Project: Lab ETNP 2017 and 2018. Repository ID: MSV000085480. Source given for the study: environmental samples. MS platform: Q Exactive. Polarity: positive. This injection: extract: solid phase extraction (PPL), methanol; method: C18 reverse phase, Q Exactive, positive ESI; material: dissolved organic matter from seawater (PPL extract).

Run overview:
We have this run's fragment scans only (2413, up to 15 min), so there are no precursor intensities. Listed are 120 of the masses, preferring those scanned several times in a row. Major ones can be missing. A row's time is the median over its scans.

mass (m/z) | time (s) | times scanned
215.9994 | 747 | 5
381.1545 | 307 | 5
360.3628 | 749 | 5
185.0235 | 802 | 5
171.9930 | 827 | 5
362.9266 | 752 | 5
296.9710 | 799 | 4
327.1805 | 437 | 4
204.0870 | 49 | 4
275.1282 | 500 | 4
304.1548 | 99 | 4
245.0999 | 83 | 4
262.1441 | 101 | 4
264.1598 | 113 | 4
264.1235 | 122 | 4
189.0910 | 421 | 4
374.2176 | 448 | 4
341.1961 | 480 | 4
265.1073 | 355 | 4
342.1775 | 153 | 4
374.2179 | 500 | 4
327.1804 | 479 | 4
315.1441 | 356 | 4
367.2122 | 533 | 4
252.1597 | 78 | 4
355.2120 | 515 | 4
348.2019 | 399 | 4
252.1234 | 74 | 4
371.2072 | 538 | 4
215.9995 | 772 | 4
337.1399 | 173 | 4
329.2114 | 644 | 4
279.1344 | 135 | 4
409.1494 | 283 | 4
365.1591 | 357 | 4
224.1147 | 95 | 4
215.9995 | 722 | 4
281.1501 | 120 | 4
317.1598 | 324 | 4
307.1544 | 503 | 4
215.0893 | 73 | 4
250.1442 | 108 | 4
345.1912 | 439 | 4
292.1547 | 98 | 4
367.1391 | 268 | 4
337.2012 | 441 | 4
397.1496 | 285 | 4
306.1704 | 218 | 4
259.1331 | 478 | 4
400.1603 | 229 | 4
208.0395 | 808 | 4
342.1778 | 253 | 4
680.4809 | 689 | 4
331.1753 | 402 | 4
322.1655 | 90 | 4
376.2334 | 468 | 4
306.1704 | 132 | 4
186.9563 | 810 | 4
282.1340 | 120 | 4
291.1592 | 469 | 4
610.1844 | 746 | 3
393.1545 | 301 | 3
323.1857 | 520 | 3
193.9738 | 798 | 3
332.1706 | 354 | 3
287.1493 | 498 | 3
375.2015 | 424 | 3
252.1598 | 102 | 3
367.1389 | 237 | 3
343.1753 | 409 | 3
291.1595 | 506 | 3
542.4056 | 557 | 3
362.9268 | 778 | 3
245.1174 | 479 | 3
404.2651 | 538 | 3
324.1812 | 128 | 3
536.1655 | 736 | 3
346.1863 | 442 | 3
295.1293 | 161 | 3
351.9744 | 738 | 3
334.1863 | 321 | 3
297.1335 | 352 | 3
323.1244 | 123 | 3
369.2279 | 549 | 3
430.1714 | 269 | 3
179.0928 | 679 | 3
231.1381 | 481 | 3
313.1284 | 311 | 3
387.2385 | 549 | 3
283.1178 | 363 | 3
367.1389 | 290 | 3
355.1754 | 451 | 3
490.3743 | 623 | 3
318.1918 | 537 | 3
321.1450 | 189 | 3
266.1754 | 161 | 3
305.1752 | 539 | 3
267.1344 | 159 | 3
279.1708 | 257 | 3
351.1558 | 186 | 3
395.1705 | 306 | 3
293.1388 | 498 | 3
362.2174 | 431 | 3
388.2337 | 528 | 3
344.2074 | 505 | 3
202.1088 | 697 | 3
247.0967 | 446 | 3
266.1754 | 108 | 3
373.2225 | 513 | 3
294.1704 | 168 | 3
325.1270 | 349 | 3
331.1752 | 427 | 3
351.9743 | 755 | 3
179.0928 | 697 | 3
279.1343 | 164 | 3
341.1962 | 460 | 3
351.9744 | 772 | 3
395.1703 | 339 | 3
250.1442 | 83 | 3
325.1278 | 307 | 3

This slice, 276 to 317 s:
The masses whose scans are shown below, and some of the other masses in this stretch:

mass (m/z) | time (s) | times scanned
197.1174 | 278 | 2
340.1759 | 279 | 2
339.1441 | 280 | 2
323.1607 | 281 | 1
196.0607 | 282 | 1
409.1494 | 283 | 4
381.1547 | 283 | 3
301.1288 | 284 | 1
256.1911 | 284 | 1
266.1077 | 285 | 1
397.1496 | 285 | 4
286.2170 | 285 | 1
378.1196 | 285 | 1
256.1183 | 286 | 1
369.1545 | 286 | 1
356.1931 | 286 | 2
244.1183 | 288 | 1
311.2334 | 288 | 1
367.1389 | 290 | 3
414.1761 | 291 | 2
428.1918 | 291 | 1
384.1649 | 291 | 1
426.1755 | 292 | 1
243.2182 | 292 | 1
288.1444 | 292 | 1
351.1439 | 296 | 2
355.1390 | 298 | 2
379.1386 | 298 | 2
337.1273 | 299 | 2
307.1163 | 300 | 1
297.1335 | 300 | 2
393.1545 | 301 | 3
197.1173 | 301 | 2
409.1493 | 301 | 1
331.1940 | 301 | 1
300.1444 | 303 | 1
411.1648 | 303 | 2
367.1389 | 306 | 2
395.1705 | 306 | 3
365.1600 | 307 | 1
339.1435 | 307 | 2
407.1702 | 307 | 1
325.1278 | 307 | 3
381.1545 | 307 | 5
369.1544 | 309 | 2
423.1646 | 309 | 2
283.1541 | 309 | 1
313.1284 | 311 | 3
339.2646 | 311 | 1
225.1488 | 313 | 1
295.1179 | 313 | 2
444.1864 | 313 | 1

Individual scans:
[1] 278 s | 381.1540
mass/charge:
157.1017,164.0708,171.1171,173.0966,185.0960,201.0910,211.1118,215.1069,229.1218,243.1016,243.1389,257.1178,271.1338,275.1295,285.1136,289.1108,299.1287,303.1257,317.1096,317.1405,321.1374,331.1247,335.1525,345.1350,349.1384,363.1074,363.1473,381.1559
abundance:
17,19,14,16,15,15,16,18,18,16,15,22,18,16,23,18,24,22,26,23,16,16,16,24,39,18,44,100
Ion C19H25O8+, likely [M+H]+ of C19H24O8; structure open. (p = 0.94).
Peak assignments:
  m/z 381.1559 C19H25O8+ (precursor)
  m/z 299.1287 C18H19O4+
  m/z 271.1338 C17H19O3+
  m/z 257.1178 C16H17O3+
  m/z 243.1389 C16H19O2+
  m/z 243.1016 C15H15O3+
  m/z 229.1218 C15H17O2+
  m/z 215.1069 C14H15O2+
  m/z 211.1118 C15H15O+
  m/z 201.0910 C13H13O2+
  m/z 185.0960 C13H13O+
  m/z 173.0966 C12H13O+
  m/z 171.1171 C13H15+
  m/z 157.1017 C12H13+

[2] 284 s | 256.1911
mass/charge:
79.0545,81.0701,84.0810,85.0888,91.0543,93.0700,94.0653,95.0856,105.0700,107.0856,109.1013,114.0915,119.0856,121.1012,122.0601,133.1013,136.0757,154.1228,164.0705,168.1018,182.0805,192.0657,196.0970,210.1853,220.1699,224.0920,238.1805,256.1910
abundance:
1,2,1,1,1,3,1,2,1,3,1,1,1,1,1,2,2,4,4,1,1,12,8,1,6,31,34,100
Ion C14H26NO3+, likely [M+H]+ of C14H25NO3; structure open.

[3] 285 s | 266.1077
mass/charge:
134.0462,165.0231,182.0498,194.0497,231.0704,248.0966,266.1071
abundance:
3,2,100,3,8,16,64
Likely CSc1nc(NCC=C(C)CO)c2[nH]cnc2n1 (C11H15N5OS, [M+H]+). (p = 0.80).
Ranked candidates for C11H15N5OS [M+H]+:
  CSc1nc(NCC=C(C)CO)c2[nH]cnc2n1 (0.80)
  something else (0.20)
Peak assignments:
  m/z 266.1071 C11H16N5OS+ (precursor)
  m/z 248.0966 C11H14N5S+ (H2O lost)
  m/z 231.0704 C11H11N4S+ (H2O + NH3 lost)
  m/z 182.0498 C6H8N5S+ (piece *Nc1nc(SC)nc2nc[nH]c12)

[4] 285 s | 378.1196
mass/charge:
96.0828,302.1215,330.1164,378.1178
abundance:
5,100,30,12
Losses from the precursor: CH4S to 330.1164. Candidate ion formulas, none certain: C13H25NNaO8S+, score 0.16; C19H24NO3S2+, score 0.15. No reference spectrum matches.

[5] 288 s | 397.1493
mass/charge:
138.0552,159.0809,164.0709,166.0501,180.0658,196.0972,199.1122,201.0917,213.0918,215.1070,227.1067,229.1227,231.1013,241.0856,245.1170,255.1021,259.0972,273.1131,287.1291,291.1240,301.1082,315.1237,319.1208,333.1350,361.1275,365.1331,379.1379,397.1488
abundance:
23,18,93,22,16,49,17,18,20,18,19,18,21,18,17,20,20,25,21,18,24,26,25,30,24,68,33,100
Ion C19H25O9+, likely [M+H]+ of C19H24O9; structure open. (p = 0.96).
Peak assignments:
  m/z 397.1488 C19H25O9+ (precursor)
  m/z 361.1275 C19H21O7+ (2 H2O lost)
  m/z 315.1237 C18H19O5+
  m/z 301.1082 C17H17O5+
  m/z 291.1240 C16H19O5+
  m/z 287.1291 C17H19O4+
  m/z 273.1131 C16H17O4+
  m/z 259.0972 C15H15O4+
  m/z 255.1021 C16H15O3+
  m/z 245.1170 C15H17O3+
  m/z 231.1013 C14H15O3+
  m/z 229.1227 C15H17O2+
  m/z 227.1067 C15H15O2+
  m/z 215.1070 C14H15O2+
  m/z 213.0918 C14H13O2+
  m/z 201.0917 C13H13O2+
  m/z 199.1122 C14H15O+
  m/z 159.0809 C11H11O+

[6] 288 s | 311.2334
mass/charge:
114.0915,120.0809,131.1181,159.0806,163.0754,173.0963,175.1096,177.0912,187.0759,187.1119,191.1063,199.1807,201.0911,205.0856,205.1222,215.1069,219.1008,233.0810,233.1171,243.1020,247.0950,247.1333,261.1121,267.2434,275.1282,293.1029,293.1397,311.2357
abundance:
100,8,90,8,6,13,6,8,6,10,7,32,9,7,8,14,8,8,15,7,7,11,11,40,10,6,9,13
Best ion formula, uncertain: C17H31N2O3+. Another ion of the same compound would help confirm this. (p = 0.59).
Peak assignments:
  m/z 311.2357 C17H31N2O3+ (precursor)
  m/z 267.2434 C16H31N2O+ (CO2 lost)
  m/z 199.1807 C11H23N2O+
  m/z 163.0754 C10H11O2+
  m/z 159.0806 C11H11O+
  m/z 131.1181 C6H15N2O+
  m/z 120.0809 C8H10N+
  m/z 114.0915 C6H12NO+

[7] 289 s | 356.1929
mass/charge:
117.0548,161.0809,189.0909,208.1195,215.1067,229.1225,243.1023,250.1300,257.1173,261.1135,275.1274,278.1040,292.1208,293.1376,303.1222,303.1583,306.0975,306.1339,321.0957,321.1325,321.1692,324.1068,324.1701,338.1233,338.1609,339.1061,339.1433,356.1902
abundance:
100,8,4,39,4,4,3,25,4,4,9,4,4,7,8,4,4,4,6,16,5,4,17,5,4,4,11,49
Best ion formula, uncertain: C14H30NO9+. A better scan would help confirm this.

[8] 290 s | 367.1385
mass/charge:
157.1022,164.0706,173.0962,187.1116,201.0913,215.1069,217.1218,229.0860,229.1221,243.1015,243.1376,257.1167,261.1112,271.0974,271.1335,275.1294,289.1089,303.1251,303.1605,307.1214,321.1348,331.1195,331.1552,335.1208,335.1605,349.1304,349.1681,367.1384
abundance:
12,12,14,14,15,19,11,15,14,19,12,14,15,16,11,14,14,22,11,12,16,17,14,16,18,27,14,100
Ion C18H23O8+, likely [M+H]+ of C18H22O8; structure open. (p = 0.94).
Peak assignments:
  m/z 367.1384 C18H23O8+ (precursor)
  m/z 321.1348 C17H21O6+ (CH2O2 lost)
  m/z 271.1335 C17H19O3+ (CH4O5 lost)
  m/z 271.0974 C16H15O4+
  m/z 257.1167 C16H17O3+
  m/z 243.1376 C16H19O2+
  m/z 243.1015 C15H15O3+
  m/z 229.1221 C15H17O2+
  m/z 229.0860 C14H13O3+
  m/z 217.1218 C14H17O2+
  m/z 215.1069 C14H15O2+
  m/z 201.0913 C13H13O2+
  m/z 187.1116 C13H15O+
  m/z 173.0962 C12H13O+
  m/z 157.1022 C12H13+

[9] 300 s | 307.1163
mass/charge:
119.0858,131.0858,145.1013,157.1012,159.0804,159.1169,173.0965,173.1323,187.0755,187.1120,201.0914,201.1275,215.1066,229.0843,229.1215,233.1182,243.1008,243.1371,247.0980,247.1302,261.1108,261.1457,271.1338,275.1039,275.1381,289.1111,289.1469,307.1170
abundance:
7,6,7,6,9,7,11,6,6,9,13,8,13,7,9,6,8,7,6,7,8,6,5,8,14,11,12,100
Ion C16H19O6+, likely [M+H]+ of C16H18O6; structure open. (p = 0.83).
Peak assignments:
  m/z 307.1170 C16H19O6+ (precursor)
  m/z 233.1182 C14H17O3+ (C2H2O3 lost)
  m/z 215.1066 C14H15O2+ (C2H4O4 lost)
  m/z 201.1275 C14H17O+
  m/z 201.0914 C13H13O2+
  m/z 187.1120 C13H15O+
  m/z 187.0755 C12H11O2+
  m/z 173.1323 C13H17+
  m/z 173.0965 C12H13O+
  m/z 159.1169 C12H15+
  m/z 159.0804 C11H11O+
  m/z 157.1012 C12H13+
  m/z 145.1013 C11H13+
  m/z 131.0858 C10H11+
  m/z 119.0858 C9H11+

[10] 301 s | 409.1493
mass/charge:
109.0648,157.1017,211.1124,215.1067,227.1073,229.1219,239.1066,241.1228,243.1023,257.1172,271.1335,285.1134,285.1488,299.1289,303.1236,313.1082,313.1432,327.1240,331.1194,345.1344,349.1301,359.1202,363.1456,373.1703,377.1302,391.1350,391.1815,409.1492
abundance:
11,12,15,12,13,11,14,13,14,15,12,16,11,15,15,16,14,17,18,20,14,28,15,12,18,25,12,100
Ion C20H25O9+, likely [M+H]+ of C20H24O9; structure open. (p = 0.90).
Peak assignments:
  m/z 409.1492 C20H25O9+ (precursor)
  m/z 363.1456 C19H23O7+ (CH2O2 lost)
  m/z 345.1344 C19H21O6+ (CH2O2 + H2O lost)
  m/z 327.1240 C19H19O5+
  m/z 313.1432 C19H21O4+ (CH4O5 lost)
  m/z 313.1082 C18H17O5+
  m/z 303.1236 C17H19O5+
  m/z 299.1289 C18H19O4+
  m/z 285.1488 C18H21O3+
  m/z 285.1134 C17H17O4+
  m/z 271.1335 C17H19O3+
  m/z 257.1172 C16H17O3+
  m/z 243.1023 C15H15O3+
  m/z 241.1228 C16H17O2+
  m/z 239.1066 C16H15O2+
  m/z 229.1219 C15H17O2+
  m/z 227.1073 C15H15O2+
  m/z 215.1067 C14H15O2+
  m/z 211.1124 C15H15O+
  m/z 157.1017 C12H13+
  m/z 109.0648 C7H9O+

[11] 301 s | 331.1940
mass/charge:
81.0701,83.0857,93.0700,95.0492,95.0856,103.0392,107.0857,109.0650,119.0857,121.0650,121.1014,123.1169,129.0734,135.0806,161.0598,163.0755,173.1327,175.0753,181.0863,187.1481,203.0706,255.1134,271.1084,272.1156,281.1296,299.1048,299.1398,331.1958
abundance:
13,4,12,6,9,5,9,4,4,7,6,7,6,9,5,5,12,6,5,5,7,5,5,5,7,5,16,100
Fragments with one fitting formula: 173.1327 C13H17+, 123.1169 C9H15+, 121.1014 C9H13+, 121.0650 C8H9O+, 119.0857 C9H11+, 109.0650 C7H9O+, 107.0857 C8H11+, 103.0392 C4H7O3+, 95.0856 C7H11+, 95.0492 C6H7O+, 93.0700 C7H9+, 83.0857 C6H11+, 81.0701 C6H9+. Formula: undetermined. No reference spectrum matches.

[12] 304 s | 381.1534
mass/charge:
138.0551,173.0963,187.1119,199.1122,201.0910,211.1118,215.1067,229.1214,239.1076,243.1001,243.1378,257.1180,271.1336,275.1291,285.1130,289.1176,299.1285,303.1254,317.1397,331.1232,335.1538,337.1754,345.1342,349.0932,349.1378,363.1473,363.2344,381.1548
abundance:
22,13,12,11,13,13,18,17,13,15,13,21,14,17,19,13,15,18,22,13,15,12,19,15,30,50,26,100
Ion C19H25O8+, likely [M+H]+ of C19H24O8; structure open. A better scan would help confirm this. (p = 0.89).
Peak assignments:
  m/z 381.1548 C19H25O8+ (precursor)
  m/z 345.1342 C19H21O6+ (2 H2O lost)
  m/z 317.1397 C18H21O5+ (CH2O2 + H2O lost)
  m/z 299.1285 C18H19O4+
  m/z 285.1130 C17H17O4+
  m/z 275.1291 C16H19O4+
  m/z 271.1336 C17H19O3+
  m/z 257.1180 C16H17O3+
  m/z 243.1378 C16H19O2+
  m/z 239.1076 C16H15O2+
  m/z 215.1067 C14H15O2+
  m/z 211.1118 C15H15O+
  m/z 201.0910 C13H13O2+
  m/z 199.1122 C14H15O+
  m/z 187.1119 C13H15O+
  m/z 173.0963 C12H13O+

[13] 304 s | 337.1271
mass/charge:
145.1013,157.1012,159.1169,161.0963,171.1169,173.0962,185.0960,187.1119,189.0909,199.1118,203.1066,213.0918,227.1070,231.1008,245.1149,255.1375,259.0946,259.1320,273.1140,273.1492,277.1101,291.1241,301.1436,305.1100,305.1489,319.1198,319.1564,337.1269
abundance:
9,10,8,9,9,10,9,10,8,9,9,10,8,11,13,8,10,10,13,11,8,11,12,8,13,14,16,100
Best ion formula, uncertain: C17H21O7+. (p = 0.67).
Peak assignments:
  m/z 337.1269 C17H21O7+ (precursor)
  m/z 291.1241 C16H19O5+ (CH2O2 lost)
  m/z 227.1070 C15H15O2+
  m/z 213.0918 C14H13O2+
  m/z 203.1066 C13H15O2+
  m/z 199.1118 C14H15O+
  m/z 189.0909 C12H13O2+
  m/z 187.1119 C13H15O+
  m/z 185.0960 C13H13O+
  m/z 173.0962 C12H13O+
  m/z 171.1169 C13H15+
  m/z 161.0963 C11H13O+
  m/z 159.1169 C12H15+
  m/z 157.1012 C12H13+
  m/z 145.1013 C11H13+

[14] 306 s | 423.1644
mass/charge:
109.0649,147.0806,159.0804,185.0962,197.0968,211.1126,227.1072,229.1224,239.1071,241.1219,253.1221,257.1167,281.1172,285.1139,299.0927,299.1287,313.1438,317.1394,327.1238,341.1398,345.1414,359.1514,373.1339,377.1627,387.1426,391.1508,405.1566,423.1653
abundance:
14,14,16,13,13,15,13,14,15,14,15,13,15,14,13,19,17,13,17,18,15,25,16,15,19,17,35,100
Ion C21H27O9+, likely [M+H]+ of C21H26O9; structure open. (p = 0.87).
Peak assignments:
  m/z 423.1653 C21H27O9+ (precursor)
  m/z 341.1398 C20H21O5+
  m/z 327.1238 C19H19O5+
  m/z 317.1394 C18H21O5+
  m/z 313.1438 C19H21O4+
  m/z 299.1287 C18H19O4+
  m/z 281.1172 C18H17O3+
  m/z 257.1167 C16H17O3+
  m/z 253.1221 C17H17O2+
  m/z 241.1219 C16H17O2+
  m/z 239.1071 C16H15O2+
  m/z 229.1224 C15H17O2+
  m/z 227.1072 C15H15O2+
  m/z 211.1126 C15H15O+
  m/z 197.0968 C14H13O+
  m/z 185.0962 C13H13O+
  m/z 159.0804 C11H11O+
  m/z 147.0806 C10H11O+
  m/z 109.0649 C7H9O+

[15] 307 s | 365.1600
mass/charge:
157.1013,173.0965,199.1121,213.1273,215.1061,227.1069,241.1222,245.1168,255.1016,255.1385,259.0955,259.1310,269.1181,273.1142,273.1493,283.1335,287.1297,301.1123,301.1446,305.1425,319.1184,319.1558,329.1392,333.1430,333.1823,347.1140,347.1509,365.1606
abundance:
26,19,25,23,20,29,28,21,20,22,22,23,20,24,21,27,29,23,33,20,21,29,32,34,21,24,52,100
Ion C19H25O7+, likely [M+H]+ of C19H24O7; structure open. (p = 0.95).
Peak assignments:
  m/z 365.1606 C19H25O7+ (precursor)
  m/z 329.1392 C19H21O5+ (2 H2O lost)
  m/z 319.1184 C17H19O6+ (C2H6O lost)
  m/z 301.1446 C18H21O4+ (CH2O2 + H2O lost)
  m/z 283.1335 C18H19O3+
  m/z 273.1493 C17H21O3+ (C2H4O4 lost)
  m/z 269.1181 C17H17O3+
  m/z 255.1385 C17H19O2+
  m/z 255.1016 C16H15O3+
  m/z 245.1168 C15H17O3+
  m/z 241.1222 C16H17O2+
  m/z 227.1069 C15H15O2+
  m/z 215.1061 C14H15O2+
  m/z 213.1273 C15H17O+
  m/z 199.1121 C14H15O+
  m/z 173.0965 C12H13O+
  m/z 157.1013 C12H13+

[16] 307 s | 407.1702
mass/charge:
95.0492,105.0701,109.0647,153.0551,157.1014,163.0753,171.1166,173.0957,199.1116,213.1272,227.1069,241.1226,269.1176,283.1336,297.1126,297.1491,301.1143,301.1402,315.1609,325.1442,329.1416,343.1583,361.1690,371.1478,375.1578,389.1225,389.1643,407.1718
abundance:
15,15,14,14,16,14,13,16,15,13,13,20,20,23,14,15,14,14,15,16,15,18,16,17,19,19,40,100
Ion C21H27O8+, likely [M+H]+ of C21H26O8; structure open. (p = 0.81).
Ranked candidates for C21H26O8 [M+H]+:
  Ailantinol A, COC(=O)C(C)C1CC(=O)OC2CC3C(C)=CC(=O)C(O)C3(C)C3C(=O)OCC213 (0.32)
  something else (0.68)
Peak assignments:
  m/z 407.1718 C21H27O8+ (precursor)
  m/z 325.1442 C20H21O4+
  m/z 297.1491 C19H21O3+
  m/z 297.1126 C18H17O4+
  m/z 283.1336 C18H19O3+
  m/z 269.1176 C17H17O3+
  m/z 241.1226 C16H17O2+
  m/z 227.1069 C15H15O2+
  m/z 213.1272 C15H17O+
  m/z 199.1116 C14H15O+
  m/z 173.0957 C12H13O+
  m/z 171.1166 C13H15+
  m/z 163.0753 C10H11O2+
  m/z 157.1014 C12H13+
  m/z 153.0551 C8H9O3+
  m/z 109.0647 C7H9O+
  m/z 105.0701 C8H9+
  m/z 95.0492 C6H7O+

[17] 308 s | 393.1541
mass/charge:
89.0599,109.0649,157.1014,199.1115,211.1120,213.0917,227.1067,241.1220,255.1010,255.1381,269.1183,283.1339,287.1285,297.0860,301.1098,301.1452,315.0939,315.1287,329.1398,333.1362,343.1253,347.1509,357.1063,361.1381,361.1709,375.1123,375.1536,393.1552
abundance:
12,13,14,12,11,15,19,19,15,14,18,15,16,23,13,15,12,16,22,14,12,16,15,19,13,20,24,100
Ion C20H25O8+, likely [M+H]+ of C20H24O8; structure open. (p = 0.88).
Peak assignments:
  m/z 393.1552 C20H25O8+ (precursor)
  m/z 329.1398 C19H21O5+ (CH2O2 + H2O lost)
  m/z 287.1285 C17H19O4+
  m/z 283.1339 C18H19O3+
  m/z 269.1183 C17H17O3+
  m/z 255.1381 C17H19O2+
  m/z 255.1010 C16H15O3+
  m/z 241.1220 C16H17O2+
  m/z 227.1067 C15H15O2+
  m/z 213.0917 C14H13O2+
  m/z 211.1120 C15H15O+
  m/z 199.1115 C14H15O+
  m/z 157.1014 C12H13+
  m/z 109.0649 C7H9O+
  m/z 89.0599 C4H9O2+

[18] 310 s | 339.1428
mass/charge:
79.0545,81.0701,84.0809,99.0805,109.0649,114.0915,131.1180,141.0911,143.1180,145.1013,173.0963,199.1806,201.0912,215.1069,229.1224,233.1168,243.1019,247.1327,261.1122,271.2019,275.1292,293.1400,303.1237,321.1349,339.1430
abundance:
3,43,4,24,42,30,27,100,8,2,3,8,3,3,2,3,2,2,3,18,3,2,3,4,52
Ion C17H23O7+, likely [M+H]+ of C17H22O7; structure open. (p = 0.86).
Peak assignments:
  m/z 339.1430 C17H23O7+ (precursor)
  m/z 141.0911 C8H13O2+
  m/z 109.0649 C7H9O+
  m/z 99.0805 C6H11O+
  m/z 81.0701 C6H9+

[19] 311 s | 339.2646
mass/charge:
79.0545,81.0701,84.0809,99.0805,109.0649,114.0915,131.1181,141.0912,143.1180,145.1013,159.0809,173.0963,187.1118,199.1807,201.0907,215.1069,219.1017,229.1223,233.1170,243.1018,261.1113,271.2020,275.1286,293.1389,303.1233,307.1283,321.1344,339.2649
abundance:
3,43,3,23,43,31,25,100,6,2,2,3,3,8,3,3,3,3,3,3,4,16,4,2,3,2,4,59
Best ion formula, uncertain: C19H35N2O3+. (p = 0.72).
Peak assignments:
  m/z 339.2649 C19H35N2O3+ (precursor)
  m/z 271.2020 C14H27N2O3+ (C5H8 lost)
  m/z 199.1807 C11H23N2O+
  m/z 143.1180 C7H15N2O+
  m/z 141.0912 C8H13O2+
  m/z 131.1181 C6H15N2O+
  m/z 114.0915 C6H12NO+
  m/z 109.0649 C7H9O+
  m/z 99.0805 C6H11O+
  m/z 81.0701 C6H9+

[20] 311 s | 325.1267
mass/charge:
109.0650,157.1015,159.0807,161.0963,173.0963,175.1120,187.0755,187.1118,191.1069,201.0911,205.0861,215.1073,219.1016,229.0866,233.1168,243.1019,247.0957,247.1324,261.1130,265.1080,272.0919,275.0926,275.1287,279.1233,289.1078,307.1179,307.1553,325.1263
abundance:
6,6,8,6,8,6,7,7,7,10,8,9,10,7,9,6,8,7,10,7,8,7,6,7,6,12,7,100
Best ion formula, uncertain: C14H22NaO7+. Another ion of the same compound would help confirm this. (p = 0.74).
Peak assignments:
  m/z 325.1263 C14H22NaO7+ (precursor)
  m/z 265.1080 C14H17O5+
  m/z 233.1168 C14H17O3+
  m/z 229.0866 C14H13O3+
  m/z 219.1016 C13H15O3+
  m/z 205.0861 C12H13O3+
  m/z 201.0911 C13H13O2+
  m/z 191.1069 C12H15O2+
  m/z 187.1118 C13H15O+
  m/z 187.0755 C12H11O2+
  m/z 175.1120 C12H15O+
  m/z 173.0963 C12H13O+
  m/z 161.0963 C11H13O+
  m/z 159.0807 C11H11O+
  m/z 157.1015 C12H13+
  m/z 109.0650 C7H9O+

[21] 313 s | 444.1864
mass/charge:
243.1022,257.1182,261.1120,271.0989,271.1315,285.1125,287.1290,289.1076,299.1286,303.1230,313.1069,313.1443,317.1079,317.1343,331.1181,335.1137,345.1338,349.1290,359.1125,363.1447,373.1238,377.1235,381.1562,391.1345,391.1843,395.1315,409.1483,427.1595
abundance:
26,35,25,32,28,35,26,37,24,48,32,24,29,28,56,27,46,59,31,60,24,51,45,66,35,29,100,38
Ion formula C20H30NO10+; adduct and structure open. (p = 1.00).
Peak assignments:
  m/z 427.1595 C20H27O10+ (NH3 lost)
  m/z 391.1843 C17H29NO9+•
  m/z 381.1562 C19H25O8+ (CH5NO2 lost)
  m/z 377.1235 C19H21O8+
  m/z 363.1447 C19H23O7+
  m/z 359.1125 C19H19O7+
  m/z 349.1290 C18H21O7+
  m/z 345.1338 C19H21O6+
  m/z 335.1137 C17H19O7+
  m/z 331.1181 C18H19O6+
  m/z 313.1443 C19H21O4+
  m/z 313.1069 C18H17O5+
  m/z 303.1230 C17H19O5+
  m/z 299.1286 C18H19O4+
  m/z 287.1290 C17H19O4+
  m/z 285.1125 C17H17O4+
  m/z 261.1120 C15H17O4+
  m/z 243.1022 C15H15O3+

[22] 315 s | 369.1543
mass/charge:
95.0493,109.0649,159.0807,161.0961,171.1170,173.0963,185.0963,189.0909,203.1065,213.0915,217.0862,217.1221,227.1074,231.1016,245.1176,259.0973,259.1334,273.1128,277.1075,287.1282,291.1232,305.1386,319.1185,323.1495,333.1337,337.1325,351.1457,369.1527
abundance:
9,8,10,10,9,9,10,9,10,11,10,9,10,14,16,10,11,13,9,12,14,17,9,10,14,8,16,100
Ion C18H25O8+, likely [M+H]+ of C18H24O8; structure open. (p = 0.89).
Peak assignments:
  m/z 369.1527 C18H25O8+ (precursor)
  m/z 333.1337 C18H21O6+ (2 H2O lost)
  m/z 323.1495 C17H23O6+ (CH2O2 lost)
  m/z 319.1185 C17H19O6+
  m/z 305.1386 C17H21O5+ (CH2O2 + H2O lost)
  m/z 291.1232 C16H19O5+ (C2H6O3 lost)
  m/z 287.1282 C17H19O4+
  m/z 277.1075 C15H17O5+ (C3H8O3 lost)
  m/z 273.1128 C16H17O4+
  m/z 259.1334 C16H19O3+
  m/z 259.0973 C15H15O4+
  m/z 245.1176 C15H17O3+
  m/z 231.1016 C14H15O3+
  m/z 227.1074 C15H15O2+
  m/z 217.1221 C14H17O2+
  m/z 217.0862 C13H13O3+
  m/z 203.1065 C13H15O2+
  m/z 189.0909 C12H13O2+
  m/z 185.0963 C13H13O+
  m/z 173.0963 C12H13O+
  m/z 171.1170 C13H15+
  m/z 161.0961 C11H13O+
  m/z 159.0807 C11H11O+
  m/z 109.0649 C7H9O+
  m/z 95.0493 C6H7O+

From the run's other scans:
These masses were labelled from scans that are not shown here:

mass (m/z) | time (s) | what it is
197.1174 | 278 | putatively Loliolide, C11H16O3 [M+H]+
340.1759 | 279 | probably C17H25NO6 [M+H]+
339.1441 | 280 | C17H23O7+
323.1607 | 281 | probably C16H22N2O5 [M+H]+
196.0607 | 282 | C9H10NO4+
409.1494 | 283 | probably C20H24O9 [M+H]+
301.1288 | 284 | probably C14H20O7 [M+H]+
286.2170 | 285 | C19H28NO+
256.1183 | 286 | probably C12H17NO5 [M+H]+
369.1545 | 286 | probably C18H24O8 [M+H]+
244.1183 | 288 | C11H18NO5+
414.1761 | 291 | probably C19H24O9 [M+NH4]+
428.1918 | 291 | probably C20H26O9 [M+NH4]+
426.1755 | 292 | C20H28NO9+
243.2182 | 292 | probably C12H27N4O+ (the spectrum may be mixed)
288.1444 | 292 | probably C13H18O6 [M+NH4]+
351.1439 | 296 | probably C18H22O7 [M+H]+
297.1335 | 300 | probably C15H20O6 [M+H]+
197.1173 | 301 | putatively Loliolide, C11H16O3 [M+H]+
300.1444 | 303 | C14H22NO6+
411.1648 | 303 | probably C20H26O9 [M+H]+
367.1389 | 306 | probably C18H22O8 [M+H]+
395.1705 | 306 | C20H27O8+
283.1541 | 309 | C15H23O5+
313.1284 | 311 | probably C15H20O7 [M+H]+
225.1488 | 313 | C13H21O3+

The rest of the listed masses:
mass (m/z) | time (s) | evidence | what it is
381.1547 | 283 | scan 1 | probably C19H24O8 [M+H]+
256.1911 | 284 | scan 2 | probably C14H25NO3 [M+H]+
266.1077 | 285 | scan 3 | likely CSc1nc(NCC=C(C)CO)c2[nH]cnc2n1, C11H15N5OS [M+H]+
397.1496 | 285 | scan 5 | probably C19H24O9 [M+H]+
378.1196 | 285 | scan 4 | not assigned
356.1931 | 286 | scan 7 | tentatively C14H30NO9+
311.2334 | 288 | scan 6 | tentatively C17H31N2O3+
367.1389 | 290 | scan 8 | probably C18H22O8 [M+H]+
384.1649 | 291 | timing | probably [M+NH4]+ of the molecule that gives 367.1389 (C18H22O8)
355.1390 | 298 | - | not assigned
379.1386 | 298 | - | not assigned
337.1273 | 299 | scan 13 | tentatively C17H21O7+
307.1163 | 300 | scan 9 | probably C16H18O6 [M+H]+
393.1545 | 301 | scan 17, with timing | probably [M+H-H2O]+ of the molecule that gives 411.1648 (C20H26O9)
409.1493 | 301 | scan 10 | probably C20H24O9 [M+H]+
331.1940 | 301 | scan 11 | not assigned
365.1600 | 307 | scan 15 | probably C19H24O7 [M+H]+
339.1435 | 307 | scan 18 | probably C17H22O7 [M+H]+
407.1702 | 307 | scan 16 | probably C21H26O8 [M+H]+
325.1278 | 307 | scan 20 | tentatively C14H22NaO7+
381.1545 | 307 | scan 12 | probably C19H24O8 [M+H]+
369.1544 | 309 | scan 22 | probably C18H24O8 [M+H]+
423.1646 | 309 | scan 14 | probably C21H26O9 [M+H]+
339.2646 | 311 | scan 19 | tentatively C19H35N2O3+
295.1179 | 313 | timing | probably [M+H-H2O]+ of the molecule that gives 313.1284 (C15H20O7)
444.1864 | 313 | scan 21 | C20H30NO10+

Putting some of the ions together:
- At 290 s, 2 masses probably come from one molecule, C18H22O8: 367.1389 [M+H]+ and 384.1649 [M+NH4]+.
- At 303 s, 2 masses probably come from one molecule, C20H26O9: 411.1648 [M+H]+ and 393.1545 [M+H-H2O]+.
- At 311 s, 2 masses probably come from one molecule, C15H20O7: 313.1284 [M+H]+ and 295.1179 [M+H-H2O]+.